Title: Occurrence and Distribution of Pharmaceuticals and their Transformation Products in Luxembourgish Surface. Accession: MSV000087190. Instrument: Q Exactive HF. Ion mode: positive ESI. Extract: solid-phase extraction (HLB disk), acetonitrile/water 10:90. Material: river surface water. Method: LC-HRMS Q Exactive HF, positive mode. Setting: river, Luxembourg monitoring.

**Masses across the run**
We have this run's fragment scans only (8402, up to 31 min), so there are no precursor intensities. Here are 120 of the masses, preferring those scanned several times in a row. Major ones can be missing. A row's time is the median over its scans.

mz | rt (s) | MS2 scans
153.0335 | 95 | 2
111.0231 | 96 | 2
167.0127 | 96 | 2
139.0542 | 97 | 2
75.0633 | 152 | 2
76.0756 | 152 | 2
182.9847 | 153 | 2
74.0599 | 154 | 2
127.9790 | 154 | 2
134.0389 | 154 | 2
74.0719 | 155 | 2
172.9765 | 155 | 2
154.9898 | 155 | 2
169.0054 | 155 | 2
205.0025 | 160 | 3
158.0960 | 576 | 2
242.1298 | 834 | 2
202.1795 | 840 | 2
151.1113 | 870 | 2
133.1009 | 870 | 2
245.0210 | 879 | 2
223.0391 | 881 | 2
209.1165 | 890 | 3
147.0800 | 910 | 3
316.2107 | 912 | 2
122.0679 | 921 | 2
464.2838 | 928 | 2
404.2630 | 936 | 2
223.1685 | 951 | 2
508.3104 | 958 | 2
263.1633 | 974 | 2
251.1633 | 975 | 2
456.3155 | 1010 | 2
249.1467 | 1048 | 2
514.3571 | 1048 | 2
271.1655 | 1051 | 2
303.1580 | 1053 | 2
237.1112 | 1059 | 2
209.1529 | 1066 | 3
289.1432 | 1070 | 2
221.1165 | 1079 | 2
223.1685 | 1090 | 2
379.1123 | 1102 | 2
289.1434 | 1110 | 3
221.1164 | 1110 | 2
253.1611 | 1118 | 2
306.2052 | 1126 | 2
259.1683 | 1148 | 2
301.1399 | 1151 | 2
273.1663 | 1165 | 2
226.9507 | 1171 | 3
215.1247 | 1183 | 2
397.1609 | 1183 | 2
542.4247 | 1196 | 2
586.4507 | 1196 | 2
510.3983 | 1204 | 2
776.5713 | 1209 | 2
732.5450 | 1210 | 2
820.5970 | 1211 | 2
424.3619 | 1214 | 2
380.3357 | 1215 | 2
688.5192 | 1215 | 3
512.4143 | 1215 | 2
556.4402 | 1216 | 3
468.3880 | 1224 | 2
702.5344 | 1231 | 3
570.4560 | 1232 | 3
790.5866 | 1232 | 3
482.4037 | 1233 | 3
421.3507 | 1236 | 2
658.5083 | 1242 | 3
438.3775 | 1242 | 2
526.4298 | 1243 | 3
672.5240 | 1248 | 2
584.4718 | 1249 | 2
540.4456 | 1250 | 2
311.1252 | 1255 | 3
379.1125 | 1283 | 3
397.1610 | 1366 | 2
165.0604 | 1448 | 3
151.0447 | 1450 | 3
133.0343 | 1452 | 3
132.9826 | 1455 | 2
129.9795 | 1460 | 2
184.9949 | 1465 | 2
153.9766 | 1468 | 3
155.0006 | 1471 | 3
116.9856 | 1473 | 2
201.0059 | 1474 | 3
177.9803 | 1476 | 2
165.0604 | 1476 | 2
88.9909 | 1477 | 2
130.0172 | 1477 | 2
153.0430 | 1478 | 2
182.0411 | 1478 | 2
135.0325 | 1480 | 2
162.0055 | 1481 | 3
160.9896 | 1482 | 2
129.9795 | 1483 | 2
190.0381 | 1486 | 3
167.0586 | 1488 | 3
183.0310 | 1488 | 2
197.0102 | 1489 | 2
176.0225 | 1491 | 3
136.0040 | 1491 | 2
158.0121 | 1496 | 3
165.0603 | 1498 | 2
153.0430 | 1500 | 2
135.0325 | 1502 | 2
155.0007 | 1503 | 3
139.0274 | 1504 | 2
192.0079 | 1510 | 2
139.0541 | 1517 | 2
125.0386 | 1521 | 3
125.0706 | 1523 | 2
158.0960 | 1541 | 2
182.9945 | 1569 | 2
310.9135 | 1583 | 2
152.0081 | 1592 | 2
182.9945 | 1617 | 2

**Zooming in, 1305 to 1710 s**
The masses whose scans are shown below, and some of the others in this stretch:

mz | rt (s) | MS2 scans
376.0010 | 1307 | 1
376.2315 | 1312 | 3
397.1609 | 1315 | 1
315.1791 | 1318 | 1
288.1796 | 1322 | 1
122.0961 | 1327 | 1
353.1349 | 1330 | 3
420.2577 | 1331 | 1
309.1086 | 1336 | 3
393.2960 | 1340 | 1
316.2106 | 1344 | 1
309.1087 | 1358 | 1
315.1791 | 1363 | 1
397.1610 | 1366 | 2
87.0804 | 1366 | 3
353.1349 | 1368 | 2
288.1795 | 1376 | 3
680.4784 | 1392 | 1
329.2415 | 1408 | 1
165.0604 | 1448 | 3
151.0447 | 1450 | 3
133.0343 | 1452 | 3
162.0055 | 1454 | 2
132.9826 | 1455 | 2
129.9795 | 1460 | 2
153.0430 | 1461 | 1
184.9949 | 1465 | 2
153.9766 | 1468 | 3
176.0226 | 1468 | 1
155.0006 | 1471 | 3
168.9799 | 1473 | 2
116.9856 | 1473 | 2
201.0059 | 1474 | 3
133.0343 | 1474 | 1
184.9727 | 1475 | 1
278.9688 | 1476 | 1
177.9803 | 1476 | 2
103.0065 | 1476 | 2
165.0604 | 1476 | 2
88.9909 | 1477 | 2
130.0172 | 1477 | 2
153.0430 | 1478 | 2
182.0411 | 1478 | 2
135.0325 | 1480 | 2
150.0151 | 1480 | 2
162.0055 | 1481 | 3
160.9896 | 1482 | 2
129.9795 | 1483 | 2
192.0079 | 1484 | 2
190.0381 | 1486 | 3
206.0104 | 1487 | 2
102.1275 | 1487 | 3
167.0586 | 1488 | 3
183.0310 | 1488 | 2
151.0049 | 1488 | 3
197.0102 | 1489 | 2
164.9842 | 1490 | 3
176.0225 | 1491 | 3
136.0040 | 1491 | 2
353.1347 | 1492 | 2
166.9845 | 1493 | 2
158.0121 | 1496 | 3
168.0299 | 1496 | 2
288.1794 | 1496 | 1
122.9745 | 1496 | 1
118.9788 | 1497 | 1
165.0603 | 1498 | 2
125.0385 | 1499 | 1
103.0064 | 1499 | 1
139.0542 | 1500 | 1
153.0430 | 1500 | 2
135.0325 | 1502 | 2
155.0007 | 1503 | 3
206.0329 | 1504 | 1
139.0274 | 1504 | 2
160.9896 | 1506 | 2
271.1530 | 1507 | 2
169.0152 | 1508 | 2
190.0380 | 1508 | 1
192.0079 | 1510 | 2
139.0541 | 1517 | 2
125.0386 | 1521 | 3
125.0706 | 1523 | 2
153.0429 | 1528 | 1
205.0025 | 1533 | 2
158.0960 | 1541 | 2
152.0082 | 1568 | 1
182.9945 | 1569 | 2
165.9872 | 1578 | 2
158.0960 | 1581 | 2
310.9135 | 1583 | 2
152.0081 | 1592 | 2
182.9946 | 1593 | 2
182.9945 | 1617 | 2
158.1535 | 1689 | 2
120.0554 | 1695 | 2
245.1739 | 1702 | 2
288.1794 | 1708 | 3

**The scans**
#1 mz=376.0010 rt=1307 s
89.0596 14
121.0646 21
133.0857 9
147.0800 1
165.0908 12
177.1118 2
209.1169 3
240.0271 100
Fragments with one fitting formula: 133.0857 C6H13O3+, 121.0646 C8H9O+, 89.0596 C4H9O2+.

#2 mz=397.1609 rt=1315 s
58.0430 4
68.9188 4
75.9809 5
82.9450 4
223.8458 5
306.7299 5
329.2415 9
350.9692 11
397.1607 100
Tentative composition C18H30KO7+. This ion alone may not settle the call.

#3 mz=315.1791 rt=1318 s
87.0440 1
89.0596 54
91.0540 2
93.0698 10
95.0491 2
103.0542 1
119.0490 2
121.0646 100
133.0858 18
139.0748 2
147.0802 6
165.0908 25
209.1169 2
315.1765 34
[M+H]+ of C16H26O6; a weak lead is 2-[2-[2-[2-(2-phenoxyethoxy)ethoxy]ethoxy]ethoxy]ethanol, OCCOCCOCCOCCOCCOc1ccccc1 or something close to it. Class: Phenol ethers.
Assigned peaks:
- 315.1765 = C16H27O6+ precursor
- 165.0908 = C10H13O2+
- 147.0802 = C10H11O+
- 133.0858 = C6H13O3+
- 121.0646 = C8H9O+
- 93.0698 = C7H9+
- 89.0596 = C4H9O2+
Chance of each structure for C16H26O6 [M+H]+:
- 2-[2-[2-[2-(2-phenoxyethoxy)ethoxy]ethoxy]ethoxy]ethanol, OCCOCCOCCOCCOCCOc1ccccc1 (0.42)
- something else (0.58)

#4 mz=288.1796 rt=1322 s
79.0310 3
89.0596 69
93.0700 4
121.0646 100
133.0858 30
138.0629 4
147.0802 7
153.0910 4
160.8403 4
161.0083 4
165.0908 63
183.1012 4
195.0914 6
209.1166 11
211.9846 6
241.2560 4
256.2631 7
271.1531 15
[M+NH4]+ of C14H22O5, probably 2-[2-[2-(2-phenoxyethoxy)ethoxy]ethoxy]ethanol, OCCOCCOCCOCCOc1ccccc1. Class: Phenol ethers.
Assigned peaks:
- 271.1531 = C14H23O5+
- 209.1166 = C12H17O3+ from *CCOCCOCCOc1ccccc1
- 147.0802 = C10H11O+
- 133.0858 = C6H13O3+ from *CCOCCOCCO
- 121.0646 = C8H9O+ from *CCOc1ccccc1
- 89.0596 = C4H9O2+ from *CCOCCO
Chance of each structure for C14H22O5 [M+NH4]+:
- 2-[2-[2-(2-phenoxyethoxy)ethoxy]ethoxy]ethanol, OCCOCCOCCOCCOc1ccccc1 (0.74)
- something else (0.26)

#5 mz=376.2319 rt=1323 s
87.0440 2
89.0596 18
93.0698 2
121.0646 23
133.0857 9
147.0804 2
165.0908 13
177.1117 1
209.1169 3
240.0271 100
Ion C18H34NO7+, likely [M+NH4]+ of C18H30O7; structure open. Much of the strong signal is not assigned to this ion.

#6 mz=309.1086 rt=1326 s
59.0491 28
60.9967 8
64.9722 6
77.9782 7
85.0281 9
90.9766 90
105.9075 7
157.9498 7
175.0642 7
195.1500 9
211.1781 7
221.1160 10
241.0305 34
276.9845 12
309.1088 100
Tentative composition C14H22KO5+. This ion alone may not settle the call.

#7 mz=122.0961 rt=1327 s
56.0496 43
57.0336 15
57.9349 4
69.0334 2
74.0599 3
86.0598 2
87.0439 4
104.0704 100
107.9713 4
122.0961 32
The ion is C8H12N+.

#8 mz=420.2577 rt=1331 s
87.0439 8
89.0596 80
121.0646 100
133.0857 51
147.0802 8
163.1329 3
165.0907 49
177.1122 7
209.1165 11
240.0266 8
[M+NH4]+ of C20H34O8, probably OCCOCCOCCOCCOCCOCCOCCOc1ccccc1. Class: Phenol ethers.
Assigned peaks:
- 209.1165 = C12H17O3+ from *CCOCCOCCOc1ccccc1
- 177.1122 = C8H17O4+ from *CCOCCOCCOCCO
- 165.0907 = C10H13O2+ from *CCOCCOc1ccccc1
- 147.0802 = C10H11O+
- 133.0857 = C6H13O3+ from *CCOCCOCCO
- 121.0646 = C8H9O+ from *CCOc1ccccc1
- 89.0596 = C4H9O2+ from *CCOCCO
- 87.0439 = C4H7O2+
Chance of each structure for C20H34O8 [M+NH4]+:
- OCCOCCOCCOCCOCCOCCOCCOc1ccccc1 (0.78)
- something else (0.22)

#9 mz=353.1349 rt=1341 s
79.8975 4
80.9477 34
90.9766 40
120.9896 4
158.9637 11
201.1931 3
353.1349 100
Tentative composition C16H26KO6+. This ion alone may not settle the call.

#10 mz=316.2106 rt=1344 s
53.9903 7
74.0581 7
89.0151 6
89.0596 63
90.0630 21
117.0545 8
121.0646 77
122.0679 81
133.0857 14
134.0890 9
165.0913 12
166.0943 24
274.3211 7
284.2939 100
Ion C16H30NO5+, likely [M+NH4]+ of C16H26O5; structure open. Much of the strong signal is not assigned to this ion.

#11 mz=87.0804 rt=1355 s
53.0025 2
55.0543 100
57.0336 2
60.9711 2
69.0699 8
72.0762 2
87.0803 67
Ion C5H11O+, likely [M+H]+ of C5H10O; structure open. Class: Organooxygen compounds.
Assigned peaks:
- 87.0803 = C5H11O+ precursor
- 69.0699 = C5H9+
- 55.0543 = C4H7+
Chance of each structure for C5H10O [M+H]+:
- Isovaleraldehyde, CC(C)CC=O (0.25)
- 2-Pentanone, CCCC(C)=O (0.07)
- Pentanal, CCCCC=O (0.07)
- 2-methylbutanal, CCC(C)C=O (0.04)
- 3-Pentanone, CCC(=O)CC (0.03)
- something else (0.54)

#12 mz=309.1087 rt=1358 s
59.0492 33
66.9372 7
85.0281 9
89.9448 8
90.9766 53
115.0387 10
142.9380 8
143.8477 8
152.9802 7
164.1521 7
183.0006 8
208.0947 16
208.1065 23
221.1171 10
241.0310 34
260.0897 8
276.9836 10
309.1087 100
Tentative composition C14H22KO5+. This ion alone may not settle the call.

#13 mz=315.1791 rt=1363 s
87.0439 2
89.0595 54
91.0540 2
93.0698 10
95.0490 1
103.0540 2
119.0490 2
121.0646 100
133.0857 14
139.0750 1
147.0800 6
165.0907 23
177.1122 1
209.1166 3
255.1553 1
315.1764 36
[M+H]+ of C16H26O6; a weak lead is 2-[2-[2-[2-(2-phenoxyethoxy)ethoxy]ethoxy]ethoxy]ethanol, OCCOCCOCCOCCOCCOc1ccccc1 or something close to it. Class: Phenol ethers.
Assigned peaks:
- 315.1764 = C16H27O6+ precursor
- 165.0907 = C10H13O2+
- 147.0800 = C10H11O+
- 133.0857 = C6H13O3+
- 121.0646 = C8H9O+
- 93.0698 = C7H9+
- 89.0595 = C4H9O2+
Chance of each structure for C16H26O6 [M+H]+:
- 2-[2-[2-[2-(2-phenoxyethoxy)ethoxy]ethoxy]ethoxy]ethanol, OCCOCCOCCOCCOCCOc1ccccc1 (0.42)
- something else (0.58)

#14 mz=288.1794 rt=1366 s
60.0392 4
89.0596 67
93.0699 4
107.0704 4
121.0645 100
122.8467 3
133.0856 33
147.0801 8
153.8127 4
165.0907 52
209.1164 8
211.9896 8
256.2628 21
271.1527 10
[M+NH4]+ of C14H22O5, probably 2-[2-[2-(2-phenoxyethoxy)ethoxy]ethoxy]ethanol, OCCOCCOCCOCCOc1ccccc1. Class: Phenol ethers.
Assigned peaks:
- 271.1527 = C14H23O5+
- 209.1164 = C12H17O3+ from *CCOCCOCCOc1ccccc1
- 147.0801 = C10H11O+
- 133.0856 = C6H13O3+ from *CCOCCOCCO
- 121.0645 = C8H9O+ from *CCOc1ccccc1
- 107.0704 = C4H11O3+ from *OCCOCCO
- 93.0699 = C7H9+
- 89.0596 = C4H9O2+ from *CCOCCO
Chance of each structure for C14H22O5 [M+NH4]+:
- 2-[2-[2-(2-phenoxyethoxy)ethoxy]ethoxy]ethanol, OCCOCCOCCOCCOc1ccccc1 (0.74)
- something else (0.26)

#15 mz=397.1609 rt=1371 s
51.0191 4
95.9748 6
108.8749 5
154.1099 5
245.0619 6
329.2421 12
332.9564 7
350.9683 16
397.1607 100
Tentative composition C18H30KO7+. This ion alone may not settle the call.

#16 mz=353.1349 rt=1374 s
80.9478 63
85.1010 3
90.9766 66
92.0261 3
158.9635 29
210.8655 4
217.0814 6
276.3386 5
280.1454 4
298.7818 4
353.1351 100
Tentative composition C16H26KO6+. This ion alone may not settle the call.

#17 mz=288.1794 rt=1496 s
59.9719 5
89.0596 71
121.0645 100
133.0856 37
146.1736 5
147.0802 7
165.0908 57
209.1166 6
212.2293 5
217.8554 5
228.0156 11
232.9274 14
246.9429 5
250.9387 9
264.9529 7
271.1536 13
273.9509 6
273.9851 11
Tentative composition C14H26NO5+. This ion alone may not settle the call.
Assigned peaks:
- 271.1536 = C14H23O5+
- 209.1166 = C12H17O3+
- 147.0802 = C10H11O+
- 133.0856 = C6H13O3+
- 121.0645 = C8H9O+
- 89.0596 = C4H9O2+

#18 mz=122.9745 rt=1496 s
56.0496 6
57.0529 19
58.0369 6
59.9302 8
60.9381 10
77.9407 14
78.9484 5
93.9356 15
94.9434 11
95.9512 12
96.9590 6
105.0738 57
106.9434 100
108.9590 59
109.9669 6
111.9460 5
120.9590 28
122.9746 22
Likely inorganic or metal-containing ion.

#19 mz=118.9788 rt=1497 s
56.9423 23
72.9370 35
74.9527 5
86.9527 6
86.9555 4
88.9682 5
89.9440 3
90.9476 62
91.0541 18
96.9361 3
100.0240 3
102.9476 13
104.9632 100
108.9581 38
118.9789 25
Likely inorganic or metal-containing ion.

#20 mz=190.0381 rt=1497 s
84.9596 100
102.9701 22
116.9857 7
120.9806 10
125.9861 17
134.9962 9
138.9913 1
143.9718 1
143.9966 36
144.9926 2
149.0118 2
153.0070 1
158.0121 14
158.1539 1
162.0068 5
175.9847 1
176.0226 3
Probably not a sample metabolite as such: calcium adduct ion, CaC5H12NO4+.

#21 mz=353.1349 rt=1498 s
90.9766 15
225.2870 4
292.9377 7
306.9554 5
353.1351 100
Tentative composition C16H26KO6+. This ion alone may not settle the call.

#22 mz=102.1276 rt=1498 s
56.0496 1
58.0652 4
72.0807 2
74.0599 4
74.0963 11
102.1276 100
[M+H]+ of C6H15N, probably Triethylamine, CCN(CC)CC. Class: Organonitrogen compounds.
Assigned peaks:
- 102.1276 = C6H16N+ precursor
- 74.0963 = C4H12N+
- 72.0807 = C4H10N+
- 58.0652 = C3H8N+
Chance of each structure for C6H15N [M+H]+:
- Triethylamine, CCN(CC)CC (0.76)
- something else (0.24)

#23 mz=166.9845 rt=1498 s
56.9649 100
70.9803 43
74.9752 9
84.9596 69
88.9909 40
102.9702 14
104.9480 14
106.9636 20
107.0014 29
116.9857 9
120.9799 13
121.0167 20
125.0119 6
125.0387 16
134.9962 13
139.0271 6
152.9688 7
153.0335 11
Likely inorganic or metal-containing ion.

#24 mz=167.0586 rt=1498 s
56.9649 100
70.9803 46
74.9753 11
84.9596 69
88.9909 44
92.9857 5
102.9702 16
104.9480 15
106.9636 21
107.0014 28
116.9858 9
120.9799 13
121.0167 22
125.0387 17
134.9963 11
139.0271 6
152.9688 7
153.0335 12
Likely metal adduct ion.

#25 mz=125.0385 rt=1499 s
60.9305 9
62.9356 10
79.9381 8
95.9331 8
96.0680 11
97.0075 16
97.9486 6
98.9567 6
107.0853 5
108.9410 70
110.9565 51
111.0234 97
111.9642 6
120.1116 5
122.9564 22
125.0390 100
Losses from the precursor: C2H4 to 97.0075.

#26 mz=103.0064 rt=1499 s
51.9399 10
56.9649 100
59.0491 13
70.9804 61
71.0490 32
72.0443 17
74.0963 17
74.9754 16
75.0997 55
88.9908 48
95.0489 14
Probably not a sample metabolite as such: calcium adduct ion, CaC2H7O2+.

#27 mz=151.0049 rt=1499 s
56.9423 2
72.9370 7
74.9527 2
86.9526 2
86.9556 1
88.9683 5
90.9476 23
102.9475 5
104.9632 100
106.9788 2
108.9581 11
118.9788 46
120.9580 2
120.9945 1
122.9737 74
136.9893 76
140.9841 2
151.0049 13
Likely inorganic or metal-containing ion.

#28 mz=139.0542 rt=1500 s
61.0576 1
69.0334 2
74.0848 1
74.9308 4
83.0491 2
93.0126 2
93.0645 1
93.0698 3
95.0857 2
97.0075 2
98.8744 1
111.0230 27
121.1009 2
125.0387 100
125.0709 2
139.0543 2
Losses from the precursor: C2H4 to 111.0230. Tentative formulas, best first: C11H7+ 0.93.

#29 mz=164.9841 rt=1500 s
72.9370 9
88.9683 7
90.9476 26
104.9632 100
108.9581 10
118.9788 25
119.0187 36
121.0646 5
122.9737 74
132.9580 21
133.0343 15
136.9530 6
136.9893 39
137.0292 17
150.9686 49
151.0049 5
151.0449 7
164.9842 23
Likely inorganic or metal-containing ion.

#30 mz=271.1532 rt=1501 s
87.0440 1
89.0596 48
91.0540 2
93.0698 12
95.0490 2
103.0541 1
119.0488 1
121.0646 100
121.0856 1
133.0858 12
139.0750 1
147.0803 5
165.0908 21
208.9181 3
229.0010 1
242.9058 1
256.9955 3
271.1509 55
Tentative formulas, best first: C14H23O5+ 0.88. Assuming C14H23O5+: fragment formulas: 165.0908 C10H13O2+, 147.0803 C10H11O+, 133.0858 C6H13O3+, 121.0646 C8H9O+, 93.0698 C7H9+, 89.0596 C4H9O2+.

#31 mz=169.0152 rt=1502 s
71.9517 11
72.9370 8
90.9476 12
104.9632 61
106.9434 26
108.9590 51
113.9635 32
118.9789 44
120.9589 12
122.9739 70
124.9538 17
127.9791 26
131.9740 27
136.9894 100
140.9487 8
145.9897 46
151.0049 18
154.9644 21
Likely inorganic or metal-containing ion.

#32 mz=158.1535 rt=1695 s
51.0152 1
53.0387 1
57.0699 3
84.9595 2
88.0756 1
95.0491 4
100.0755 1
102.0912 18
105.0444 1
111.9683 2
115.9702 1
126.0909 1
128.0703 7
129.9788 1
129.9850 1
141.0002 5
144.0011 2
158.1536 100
Tentative composition C9H20NO+. The call may need more than this one scan.
Assigned peaks:
- 158.1536 = C9H20NO+ precursor
- 102.0912 = C5H12NO+
- 100.0755 = C5H10NO+
- 88.0756 = C4H10NO+
- 57.0699 = C4H9+
- 53.0387 = C4H5+

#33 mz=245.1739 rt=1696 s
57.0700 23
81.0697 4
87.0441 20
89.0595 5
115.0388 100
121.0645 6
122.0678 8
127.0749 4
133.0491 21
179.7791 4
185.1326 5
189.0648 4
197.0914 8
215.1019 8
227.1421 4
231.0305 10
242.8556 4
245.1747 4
Ion C13H25O4+, likely [M+H]+ of C13H24O4; structure open. Class: Fatty Acyls.
Assigned peaks:
- 245.1747 = C13H25O4+ precursor
- 133.0491 = C5H9O4+
- 127.0749 = C7H11O2+
- 121.0645 = C8H9O+
- 115.0388 = C5H7O3+
- 89.0595 = C4H9O2+
- 87.0441 = C4H7O2+
- 57.0700 = C4H9+

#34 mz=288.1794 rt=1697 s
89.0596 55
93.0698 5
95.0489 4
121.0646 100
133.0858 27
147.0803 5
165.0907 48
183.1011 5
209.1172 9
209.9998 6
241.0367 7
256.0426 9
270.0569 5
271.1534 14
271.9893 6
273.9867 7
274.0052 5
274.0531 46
[M+NH4]+ of C14H22O5; a weak lead is 2-[2-[2-(2-phenoxyethoxy)ethoxy]ethoxy]ethanol, OCCOCCOCCOCCOc1ccccc1 or something close to it. Class: Phenol ethers.
Assigned peaks:
- 271.1534 = C14H23O5+
- 209.1172 = C12H17O3+
- 183.1011 = C10H15O3+
- 147.0803 = C10H11O+
- 133.0858 = C6H13O3+
- 121.0646 = C8H9O+
- 95.0489 = C6H7O+
- 93.0698 = C7H9+
- 89.0596 = C4H9O2+
Chance of each structure for C14H22O5 [M+NH4]+:
- 2-[2-[2-(2-phenoxyethoxy)ethoxy]ethoxy]ethanol, OCCOCCOCCOCCOc1ccccc1 (0.44)
- something else (0.56)

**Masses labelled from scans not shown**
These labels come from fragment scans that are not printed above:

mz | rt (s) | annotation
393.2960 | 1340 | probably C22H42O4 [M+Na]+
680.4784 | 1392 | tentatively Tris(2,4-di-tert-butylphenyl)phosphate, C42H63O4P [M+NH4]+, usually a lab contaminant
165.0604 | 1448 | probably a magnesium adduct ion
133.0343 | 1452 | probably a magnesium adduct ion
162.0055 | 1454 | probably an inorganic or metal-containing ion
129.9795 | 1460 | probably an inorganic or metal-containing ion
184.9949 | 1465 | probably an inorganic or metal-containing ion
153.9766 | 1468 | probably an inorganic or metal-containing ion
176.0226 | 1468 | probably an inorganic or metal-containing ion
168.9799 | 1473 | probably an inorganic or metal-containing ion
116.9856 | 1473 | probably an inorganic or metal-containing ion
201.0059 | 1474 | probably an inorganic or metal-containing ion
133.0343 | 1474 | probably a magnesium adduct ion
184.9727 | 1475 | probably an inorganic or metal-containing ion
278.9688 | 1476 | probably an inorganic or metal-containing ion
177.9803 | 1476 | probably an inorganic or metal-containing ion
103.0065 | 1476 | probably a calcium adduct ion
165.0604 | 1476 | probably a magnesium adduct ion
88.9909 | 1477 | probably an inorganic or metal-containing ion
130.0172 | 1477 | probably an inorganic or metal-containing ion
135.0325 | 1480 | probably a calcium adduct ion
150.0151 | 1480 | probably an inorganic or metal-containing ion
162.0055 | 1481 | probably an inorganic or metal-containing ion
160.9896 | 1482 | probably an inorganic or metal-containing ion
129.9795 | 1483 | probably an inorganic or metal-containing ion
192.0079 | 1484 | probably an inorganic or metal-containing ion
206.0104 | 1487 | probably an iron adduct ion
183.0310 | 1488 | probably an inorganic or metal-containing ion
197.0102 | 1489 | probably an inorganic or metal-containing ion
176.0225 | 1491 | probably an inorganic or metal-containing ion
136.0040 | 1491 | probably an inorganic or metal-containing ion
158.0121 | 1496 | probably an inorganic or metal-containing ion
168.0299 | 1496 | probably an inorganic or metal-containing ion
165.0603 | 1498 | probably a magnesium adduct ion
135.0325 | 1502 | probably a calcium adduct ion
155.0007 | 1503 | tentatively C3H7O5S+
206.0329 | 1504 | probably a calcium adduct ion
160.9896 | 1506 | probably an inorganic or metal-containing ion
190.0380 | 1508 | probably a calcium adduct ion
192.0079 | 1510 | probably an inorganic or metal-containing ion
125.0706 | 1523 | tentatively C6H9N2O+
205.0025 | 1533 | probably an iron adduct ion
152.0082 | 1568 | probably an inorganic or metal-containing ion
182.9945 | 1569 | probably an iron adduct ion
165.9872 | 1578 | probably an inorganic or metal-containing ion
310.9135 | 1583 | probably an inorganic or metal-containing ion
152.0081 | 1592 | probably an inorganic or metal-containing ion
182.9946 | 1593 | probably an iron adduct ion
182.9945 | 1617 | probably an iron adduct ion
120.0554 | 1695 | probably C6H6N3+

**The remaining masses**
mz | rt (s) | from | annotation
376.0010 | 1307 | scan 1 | unlabelled
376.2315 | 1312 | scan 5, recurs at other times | probably C18H30O7 [M+NH4]+ (the spectrum may be mixed) (perhaps background, or a peak's tail)
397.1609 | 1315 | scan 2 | tentatively C18H30KO7+
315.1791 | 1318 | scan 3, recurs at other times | tentatively 2-[2-[2-[2-(2-phenoxyethoxy)ethoxy]ethoxy]ethoxy]ethanol or an isomer, C16H26O6 [M+H]+, usually a lab contaminant (perhaps background, or a peak's tail)
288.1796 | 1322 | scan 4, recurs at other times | likely 2-[2-[2-(2-phenoxyethoxy)ethoxy]ethoxy]ethanol, C14H22O5 [M+NH4]+, usually a lab contaminant (perhaps background, or a peak's tail)
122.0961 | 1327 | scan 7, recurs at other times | probably C8H12N+ (perhaps background, or a peak's tail)
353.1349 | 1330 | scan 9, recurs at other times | tentatively C16H26KO6+ (perhaps background, or a peak's tail)
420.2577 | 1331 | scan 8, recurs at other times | likely OCCOCCOCCOCCOCCOCCOCCOc1ccccc1, C20H34O8 [M+NH4]+, usually a lab contaminant (perhaps background, or a peak's tail)
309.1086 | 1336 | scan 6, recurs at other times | tentatively C14H22KO5+ (perhaps background, or a peak's tail)
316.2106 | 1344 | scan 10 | probably C16H26O5 [M+NH4]+ (the spectrum may be mixed)
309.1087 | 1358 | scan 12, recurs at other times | tentatively C14H22KO5+ (perhaps background, or a peak's tail)
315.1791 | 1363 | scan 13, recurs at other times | tentatively 2-[2-[2-[2-(2-phenoxyethoxy)ethoxy]ethoxy]ethoxy]ethanol or an isomer, C16H26O6 [M+H]+, usually a lab contaminant (perhaps background, or a peak's tail)
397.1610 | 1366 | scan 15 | tentatively C18H30KO7+
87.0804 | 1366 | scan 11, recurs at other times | probably C5H10O [M+H]+ (perhaps background, or a peak's tail)
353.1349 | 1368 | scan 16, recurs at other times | tentatively C16H26KO6+ (perhaps background, or a peak's tail)
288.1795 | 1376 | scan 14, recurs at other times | likely 2-[2-[2-(2-phenoxyethoxy)ethoxy]ethoxy]ethanol, C14H22O5 [M+NH4]+, usually a lab contaminant (perhaps background, or a peak's tail)
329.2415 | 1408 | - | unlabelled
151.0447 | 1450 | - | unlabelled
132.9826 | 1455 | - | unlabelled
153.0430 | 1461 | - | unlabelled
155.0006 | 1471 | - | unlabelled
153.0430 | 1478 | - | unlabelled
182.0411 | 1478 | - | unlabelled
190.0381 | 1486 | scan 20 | probably a calcium adduct ion
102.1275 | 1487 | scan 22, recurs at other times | likely Triethylamine, C6H15N [M+H]+, usually a lab contaminant (perhaps background, or a peak's tail)
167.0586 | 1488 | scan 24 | probably a metal adduct ion
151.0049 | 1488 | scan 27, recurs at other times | probably an inorganic or metal-containing ion (perhaps background, or a peak's tail)
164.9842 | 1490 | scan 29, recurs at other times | probably an inorganic or metal-containing ion (perhaps background, or a peak's tail)
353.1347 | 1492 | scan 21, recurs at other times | tentatively C16H26KO6+ (perhaps background, or a peak's tail)
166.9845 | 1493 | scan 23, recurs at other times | probably an inorganic or metal-containing ion (perhaps background, or a peak's tail)
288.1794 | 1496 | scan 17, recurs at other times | tentatively C14H26NO5+ (perhaps background, or a peak's tail)
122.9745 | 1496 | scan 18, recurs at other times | probably an inorganic or metal-containing ion (perhaps background, or a peak's tail)
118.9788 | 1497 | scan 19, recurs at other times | probably an inorganic or metal-containing ion (perhaps background, or a peak's tail)
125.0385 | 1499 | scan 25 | unlabelled
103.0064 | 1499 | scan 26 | probably a calcium adduct ion
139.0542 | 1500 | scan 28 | unlabelled
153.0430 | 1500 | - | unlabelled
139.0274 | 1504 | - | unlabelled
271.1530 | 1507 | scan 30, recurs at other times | unlabelled (perhaps background, or a peak's tail)
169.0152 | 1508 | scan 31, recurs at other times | probably an inorganic or metal-containing ion (perhaps background, or a peak's tail)
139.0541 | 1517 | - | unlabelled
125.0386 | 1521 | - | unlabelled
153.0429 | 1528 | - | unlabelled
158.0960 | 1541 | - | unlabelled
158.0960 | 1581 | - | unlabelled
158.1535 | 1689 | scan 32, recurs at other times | tentatively C9H20NO+ (perhaps background, or a peak's tail)
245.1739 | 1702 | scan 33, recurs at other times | probably C13H24O4 [M+H]+ (perhaps background, or a peak's tail)
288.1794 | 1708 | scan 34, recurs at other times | tentatively 2-[2-[2-(2-phenoxyethoxy)ethoxy]ethoxy]ethanol or an isomer, C14H22O5 [M+NH4]+, usually a lab contaminant (perhaps background, or a peak's tail)